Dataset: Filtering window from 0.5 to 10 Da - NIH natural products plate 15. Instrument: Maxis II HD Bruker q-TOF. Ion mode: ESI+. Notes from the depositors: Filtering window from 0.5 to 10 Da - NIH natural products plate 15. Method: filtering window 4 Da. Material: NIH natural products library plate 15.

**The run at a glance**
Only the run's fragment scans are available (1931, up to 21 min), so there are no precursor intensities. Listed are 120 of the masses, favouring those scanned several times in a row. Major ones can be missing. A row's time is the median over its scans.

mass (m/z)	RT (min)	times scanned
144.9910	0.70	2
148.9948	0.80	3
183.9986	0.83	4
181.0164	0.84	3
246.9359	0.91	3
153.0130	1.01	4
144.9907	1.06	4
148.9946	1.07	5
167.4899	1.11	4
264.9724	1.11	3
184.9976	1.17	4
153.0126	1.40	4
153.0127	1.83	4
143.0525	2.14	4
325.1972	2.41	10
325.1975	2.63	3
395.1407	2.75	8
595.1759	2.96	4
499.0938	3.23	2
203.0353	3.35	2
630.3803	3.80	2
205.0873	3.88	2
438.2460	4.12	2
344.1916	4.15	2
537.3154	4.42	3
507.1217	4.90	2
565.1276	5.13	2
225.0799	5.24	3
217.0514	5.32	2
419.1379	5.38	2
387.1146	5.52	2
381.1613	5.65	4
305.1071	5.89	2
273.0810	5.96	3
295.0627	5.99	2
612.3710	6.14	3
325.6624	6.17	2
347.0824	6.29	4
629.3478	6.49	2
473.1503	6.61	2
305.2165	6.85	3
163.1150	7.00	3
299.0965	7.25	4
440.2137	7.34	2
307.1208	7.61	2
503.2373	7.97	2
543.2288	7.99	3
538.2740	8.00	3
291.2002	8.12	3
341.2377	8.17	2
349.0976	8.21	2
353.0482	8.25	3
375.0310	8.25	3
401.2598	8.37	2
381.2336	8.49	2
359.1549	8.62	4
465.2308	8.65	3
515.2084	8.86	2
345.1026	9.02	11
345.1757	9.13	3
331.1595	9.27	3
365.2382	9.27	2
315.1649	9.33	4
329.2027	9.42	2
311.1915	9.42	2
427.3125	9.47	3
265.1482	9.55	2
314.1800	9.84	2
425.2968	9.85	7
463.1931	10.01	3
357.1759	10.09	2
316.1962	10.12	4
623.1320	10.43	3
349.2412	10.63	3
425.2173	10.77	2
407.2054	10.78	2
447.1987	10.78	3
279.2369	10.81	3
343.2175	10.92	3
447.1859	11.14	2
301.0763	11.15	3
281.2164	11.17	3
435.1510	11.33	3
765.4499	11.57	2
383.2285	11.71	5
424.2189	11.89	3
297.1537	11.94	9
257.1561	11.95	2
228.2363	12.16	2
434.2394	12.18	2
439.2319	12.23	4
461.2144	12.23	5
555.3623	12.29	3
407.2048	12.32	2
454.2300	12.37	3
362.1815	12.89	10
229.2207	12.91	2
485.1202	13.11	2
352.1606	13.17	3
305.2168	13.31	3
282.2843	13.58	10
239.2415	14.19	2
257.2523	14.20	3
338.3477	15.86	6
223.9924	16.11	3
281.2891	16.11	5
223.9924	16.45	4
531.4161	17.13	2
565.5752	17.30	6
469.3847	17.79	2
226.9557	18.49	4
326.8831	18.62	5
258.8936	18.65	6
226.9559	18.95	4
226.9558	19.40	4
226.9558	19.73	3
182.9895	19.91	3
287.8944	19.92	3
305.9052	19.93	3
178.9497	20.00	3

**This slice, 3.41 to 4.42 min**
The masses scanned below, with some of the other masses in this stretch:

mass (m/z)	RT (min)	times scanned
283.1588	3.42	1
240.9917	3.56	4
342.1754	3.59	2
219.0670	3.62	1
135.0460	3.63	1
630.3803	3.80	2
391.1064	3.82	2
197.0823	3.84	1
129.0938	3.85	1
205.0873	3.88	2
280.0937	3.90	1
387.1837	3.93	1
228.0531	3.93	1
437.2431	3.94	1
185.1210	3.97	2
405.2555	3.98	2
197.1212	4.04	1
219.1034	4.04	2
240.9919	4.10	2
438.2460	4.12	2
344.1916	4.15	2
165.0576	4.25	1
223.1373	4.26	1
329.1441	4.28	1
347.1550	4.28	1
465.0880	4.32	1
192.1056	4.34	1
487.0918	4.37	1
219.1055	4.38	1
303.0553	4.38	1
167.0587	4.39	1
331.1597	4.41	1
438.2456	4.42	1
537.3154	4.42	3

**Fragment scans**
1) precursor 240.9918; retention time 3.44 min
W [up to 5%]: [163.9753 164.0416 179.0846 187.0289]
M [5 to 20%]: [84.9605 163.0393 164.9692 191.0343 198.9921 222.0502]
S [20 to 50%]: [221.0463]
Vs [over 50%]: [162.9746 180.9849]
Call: Reads as inorganic or metal-containing ion.

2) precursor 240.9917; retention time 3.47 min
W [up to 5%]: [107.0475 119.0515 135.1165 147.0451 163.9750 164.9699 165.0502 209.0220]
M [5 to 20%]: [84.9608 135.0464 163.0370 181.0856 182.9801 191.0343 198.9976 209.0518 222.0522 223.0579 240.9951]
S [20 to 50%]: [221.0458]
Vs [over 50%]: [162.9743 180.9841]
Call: Reads as inorganic or metal-containing ion. This scan alone may not settle the call.

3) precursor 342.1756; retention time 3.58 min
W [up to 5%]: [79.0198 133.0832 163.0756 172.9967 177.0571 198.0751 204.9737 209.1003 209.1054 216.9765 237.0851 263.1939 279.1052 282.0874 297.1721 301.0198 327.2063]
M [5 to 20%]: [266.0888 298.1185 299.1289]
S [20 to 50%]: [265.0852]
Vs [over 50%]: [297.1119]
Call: Best ion formula, uncertain: C20H24NO4+.
Assigned peaks:
- 163.0756 = C10H11O2+
- 265.0852 = C17H13O3+
- 297.1119 = C18H17O4+
- 299.1289 = C18H19O4+

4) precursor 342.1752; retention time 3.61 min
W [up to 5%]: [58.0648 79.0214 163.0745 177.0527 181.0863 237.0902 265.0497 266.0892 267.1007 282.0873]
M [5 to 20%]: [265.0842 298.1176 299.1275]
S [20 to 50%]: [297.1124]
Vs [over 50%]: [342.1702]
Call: Best ion formula, uncertain: C20H24NO4+.
Assigned peaks:
- 237.0902 = C16H13O2+
- 297.1124 = C18H17O4+
- 299.1275 = C18H19O4+
- 342.1702 = C20H24NO4+ precursor

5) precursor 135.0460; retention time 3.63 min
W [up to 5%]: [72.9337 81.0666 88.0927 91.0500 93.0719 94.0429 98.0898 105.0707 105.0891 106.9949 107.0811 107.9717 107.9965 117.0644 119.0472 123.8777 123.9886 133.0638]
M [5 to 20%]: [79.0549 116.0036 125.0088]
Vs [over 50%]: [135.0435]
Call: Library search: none. No formula scored well. Small ions: 79.0549 C6H7+.

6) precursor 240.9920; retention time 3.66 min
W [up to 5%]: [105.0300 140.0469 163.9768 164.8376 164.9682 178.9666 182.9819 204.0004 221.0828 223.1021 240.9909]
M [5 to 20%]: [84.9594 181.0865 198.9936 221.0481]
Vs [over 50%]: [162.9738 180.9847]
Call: Reads as inorganic or metal-containing ion.

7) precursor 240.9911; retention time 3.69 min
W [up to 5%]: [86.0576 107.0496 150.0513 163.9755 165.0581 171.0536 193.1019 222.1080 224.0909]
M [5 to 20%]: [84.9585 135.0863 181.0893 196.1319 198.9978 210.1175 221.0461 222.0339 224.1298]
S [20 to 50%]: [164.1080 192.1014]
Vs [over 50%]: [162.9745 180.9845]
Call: Reads as inorganic or metal-containing ion.

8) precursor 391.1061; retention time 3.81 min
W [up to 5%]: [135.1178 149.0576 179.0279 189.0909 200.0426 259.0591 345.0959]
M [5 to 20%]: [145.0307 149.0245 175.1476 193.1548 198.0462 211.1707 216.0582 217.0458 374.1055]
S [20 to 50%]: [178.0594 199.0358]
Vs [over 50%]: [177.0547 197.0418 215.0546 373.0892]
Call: Tentatively 3-O-Feruloylquinic acid, COc1cc(C=CC(=O)OC2CC(O)(C(=O)O)CC(O)C2O)ccc1O or a related isomer (C17H20O9, [M+Na]+).
Assigned peaks:
- 149.0245 = C8H5O3+
- 149.0576 = C7H10NaO2+
- 175.1476 = C13H19+
- 177.0547 = C10H9O3+
- 189.0909 = C12H13O2+
- 197.0418 = C7H10NaO5+
- 199.0358 = C10H8NaO3+
- 217.0458 = C10H10NaO4+
- 345.0959 = C16H18NaO7+
- 373.0892 = C17H18NaO8+

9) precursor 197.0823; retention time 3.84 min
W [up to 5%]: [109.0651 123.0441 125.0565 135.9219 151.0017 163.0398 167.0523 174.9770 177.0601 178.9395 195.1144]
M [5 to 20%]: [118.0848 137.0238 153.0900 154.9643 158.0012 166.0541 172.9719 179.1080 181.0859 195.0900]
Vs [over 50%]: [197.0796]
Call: Ion C10H13O4+, likely [M+H]+ of C10H12O4; structure open.

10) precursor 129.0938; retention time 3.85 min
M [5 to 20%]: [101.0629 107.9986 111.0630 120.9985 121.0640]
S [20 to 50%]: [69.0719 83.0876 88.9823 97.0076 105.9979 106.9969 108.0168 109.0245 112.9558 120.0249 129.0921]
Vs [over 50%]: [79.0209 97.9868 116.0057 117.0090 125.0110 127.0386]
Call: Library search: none. No formula scored well. Mass differences fit C2H4 to 101.0629, CH2O2 to 83.0876, C2H4O2 to 69.0719.

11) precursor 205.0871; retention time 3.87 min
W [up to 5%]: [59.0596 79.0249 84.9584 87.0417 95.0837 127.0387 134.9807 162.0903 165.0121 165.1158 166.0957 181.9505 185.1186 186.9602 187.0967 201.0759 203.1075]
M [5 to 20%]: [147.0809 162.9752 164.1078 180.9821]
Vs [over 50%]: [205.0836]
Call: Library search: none. No formula scored well. Mass differences fit C6H6 to 127.0387.

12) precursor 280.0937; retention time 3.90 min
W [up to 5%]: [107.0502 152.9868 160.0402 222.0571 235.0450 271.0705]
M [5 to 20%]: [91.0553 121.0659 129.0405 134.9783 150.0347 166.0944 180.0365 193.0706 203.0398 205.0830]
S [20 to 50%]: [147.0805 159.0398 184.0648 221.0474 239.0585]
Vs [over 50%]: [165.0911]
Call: Best ion formula, uncertain: C8H20NNaO6P+. This spectrum alone may not be enough to confirm it.

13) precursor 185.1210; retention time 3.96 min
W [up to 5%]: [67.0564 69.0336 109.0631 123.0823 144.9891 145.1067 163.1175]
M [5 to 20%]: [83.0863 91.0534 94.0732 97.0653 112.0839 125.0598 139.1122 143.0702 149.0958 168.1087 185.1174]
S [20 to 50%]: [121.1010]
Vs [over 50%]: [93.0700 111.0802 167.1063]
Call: Ion C10H17O3+, likely [M+H]+ of C10H16O3; structure open.
Assigned peaks:
- 83.0863 = C6H11+
- 91.0534 = C7H7+
- 93.0700 = C7H9+
- 97.0653 = C6H9O+
- 111.0802 = C7H11O+
- 121.1010 = C9H13+
- 125.0598 = C7H9O2+
- 139.1122 = C9H15O+
- 143.0702 = C7H11O3+
- 149.0958 = C10H13O+
- 167.1063 = C10H15O2+
- 185.1174 = C10H17O3+ precursor

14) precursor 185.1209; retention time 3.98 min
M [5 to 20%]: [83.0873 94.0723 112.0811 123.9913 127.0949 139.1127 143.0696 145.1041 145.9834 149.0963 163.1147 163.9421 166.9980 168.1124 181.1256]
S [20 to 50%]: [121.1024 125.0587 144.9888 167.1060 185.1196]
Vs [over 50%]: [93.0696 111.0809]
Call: Ion C10H17O3+, likely [M+H]+ of C10H16O3; structure open.
Assigned peaks:
- 93.0696 = C7H9+
- 111.0809 = C7H11O+
- 121.1024 = C9H13+
- 125.0587 = C7H9O2+
- 139.1127 = C9H15O+
- 143.0696 = C7H11O3+
- 149.0963 = C10H13O+
- 167.1060 = C10H15O2+
- 185.1196 = C10H17O3+ precursor

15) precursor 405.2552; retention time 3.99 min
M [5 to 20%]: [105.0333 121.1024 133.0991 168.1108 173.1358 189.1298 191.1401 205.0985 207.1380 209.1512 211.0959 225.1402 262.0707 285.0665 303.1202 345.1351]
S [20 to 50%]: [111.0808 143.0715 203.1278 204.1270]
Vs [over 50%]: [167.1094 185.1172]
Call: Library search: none. No formula scored well. Small ions: 121.1024 C9H13+.

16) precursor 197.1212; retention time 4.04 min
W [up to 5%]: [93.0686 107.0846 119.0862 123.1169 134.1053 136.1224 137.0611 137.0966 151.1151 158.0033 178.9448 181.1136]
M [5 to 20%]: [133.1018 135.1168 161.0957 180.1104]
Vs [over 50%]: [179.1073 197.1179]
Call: Ion C11H17O3+, likely [M+H]+ of C11H16O3; structure open.
Assigned peaks:
- 107.0846 = C8H11+
- 133.1018 = C10H13+
- 135.1168 = C10H15+
- 137.0611 = C8H9O2+
- 137.0966 = C9H13O+
- 161.0957 = C11H13O+
- 179.1073 = C11H15O2+
- 197.1179 = C11H17O3+ precursor
Chance of each structure for C11H16O3 [M+H]+:
- Loliolide, CC1(C)CC(O)CC2(C)OC(=O)C=C12, p=0.28
- other, p=0.72

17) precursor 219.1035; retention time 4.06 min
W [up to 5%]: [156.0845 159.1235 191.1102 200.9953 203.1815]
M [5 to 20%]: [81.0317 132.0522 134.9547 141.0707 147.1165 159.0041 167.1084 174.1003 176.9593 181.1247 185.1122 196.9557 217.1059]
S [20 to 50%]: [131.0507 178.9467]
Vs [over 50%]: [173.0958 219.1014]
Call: Appears at about the same time as scan 16, and together they fit one molecule, C11H16O3, as [M+H]+ there and [M+Na]+ here. Without that clue: Best ion formula, uncertain: C13H15O3+.
Assigned peaks:
- 131.0507 = C9H7O+
- 141.0707 = C11H9+
- 147.1165 = C11H15+
- 173.0958 = C12H13O+
- 219.1014 = C13H15O3+ precursor

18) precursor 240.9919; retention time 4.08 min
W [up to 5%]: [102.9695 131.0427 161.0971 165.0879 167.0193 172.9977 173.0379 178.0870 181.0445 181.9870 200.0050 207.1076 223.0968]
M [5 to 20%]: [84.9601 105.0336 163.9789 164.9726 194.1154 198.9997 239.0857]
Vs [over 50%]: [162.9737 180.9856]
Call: Reads as inorganic or metal-containing ion.

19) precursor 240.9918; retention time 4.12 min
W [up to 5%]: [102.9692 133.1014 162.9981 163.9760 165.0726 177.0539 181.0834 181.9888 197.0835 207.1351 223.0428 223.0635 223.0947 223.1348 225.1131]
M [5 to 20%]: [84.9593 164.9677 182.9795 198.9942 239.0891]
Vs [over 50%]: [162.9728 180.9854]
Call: Reads as inorganic or metal-containing ion.

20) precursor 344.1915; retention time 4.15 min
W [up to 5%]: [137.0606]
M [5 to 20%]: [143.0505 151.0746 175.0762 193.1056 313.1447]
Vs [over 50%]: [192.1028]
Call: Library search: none. Formula candidates: C17H30NO4S+ 0.47.

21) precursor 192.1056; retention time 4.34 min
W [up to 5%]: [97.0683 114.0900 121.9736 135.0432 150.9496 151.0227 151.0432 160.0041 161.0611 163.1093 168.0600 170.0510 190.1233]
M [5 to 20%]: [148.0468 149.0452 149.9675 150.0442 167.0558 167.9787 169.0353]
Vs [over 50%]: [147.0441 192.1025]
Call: Likely aluminium adduct ion: AlC7H16N3Na+.

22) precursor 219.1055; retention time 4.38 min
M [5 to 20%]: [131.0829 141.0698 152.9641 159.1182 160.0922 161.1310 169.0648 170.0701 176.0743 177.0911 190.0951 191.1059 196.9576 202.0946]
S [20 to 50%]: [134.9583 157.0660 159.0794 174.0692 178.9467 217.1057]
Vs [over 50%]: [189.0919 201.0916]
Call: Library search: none. No formula scored well.

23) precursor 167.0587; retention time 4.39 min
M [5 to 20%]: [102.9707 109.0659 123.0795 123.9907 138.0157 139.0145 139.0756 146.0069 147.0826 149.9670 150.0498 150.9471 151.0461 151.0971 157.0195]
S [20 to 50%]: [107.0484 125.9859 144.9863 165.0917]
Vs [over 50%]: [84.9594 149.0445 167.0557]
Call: Reads as siloxane background ion. This scan alone may not settle the call.

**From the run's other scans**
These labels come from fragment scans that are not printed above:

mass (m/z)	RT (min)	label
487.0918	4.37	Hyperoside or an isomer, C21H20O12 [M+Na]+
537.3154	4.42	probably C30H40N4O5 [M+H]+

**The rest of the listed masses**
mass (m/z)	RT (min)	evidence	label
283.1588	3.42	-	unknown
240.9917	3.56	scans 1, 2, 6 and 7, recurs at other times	probably an inorganic or metal-containing ion (perhaps background, or a peak's tail)
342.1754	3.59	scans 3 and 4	tentatively C20H24NO4+
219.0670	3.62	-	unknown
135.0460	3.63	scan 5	unknown
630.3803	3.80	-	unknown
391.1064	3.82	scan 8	tentatively 3-O-Feruloylquinic acid or an isomer, C17H20O9 [M+Na]+
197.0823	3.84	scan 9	probably C10H12O4 [M+H]+
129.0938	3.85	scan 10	unknown
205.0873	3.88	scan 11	unknown
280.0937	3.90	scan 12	tentatively C8H20NNaO6P+
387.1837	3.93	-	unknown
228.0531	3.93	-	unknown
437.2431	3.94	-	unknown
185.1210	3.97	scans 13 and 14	probably C10H16O3 [M+H]+
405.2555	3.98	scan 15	unknown
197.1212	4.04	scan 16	probably C11H16O3 [M+H]+
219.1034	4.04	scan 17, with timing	tentatively C13H15O3+, though it may just be [M+Na]+ of the molecule that gives 197.1212 (C11H16O3)
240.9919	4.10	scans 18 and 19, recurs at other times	probably an inorganic or metal-containing ion (perhaps background, or a peak's tail)
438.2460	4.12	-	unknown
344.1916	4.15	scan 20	unknown
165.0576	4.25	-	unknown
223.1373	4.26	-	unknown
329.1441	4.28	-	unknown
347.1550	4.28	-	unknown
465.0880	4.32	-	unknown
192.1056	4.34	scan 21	probably an aluminium adduct ion
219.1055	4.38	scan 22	unknown
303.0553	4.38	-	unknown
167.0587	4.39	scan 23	probably a siloxane background ion
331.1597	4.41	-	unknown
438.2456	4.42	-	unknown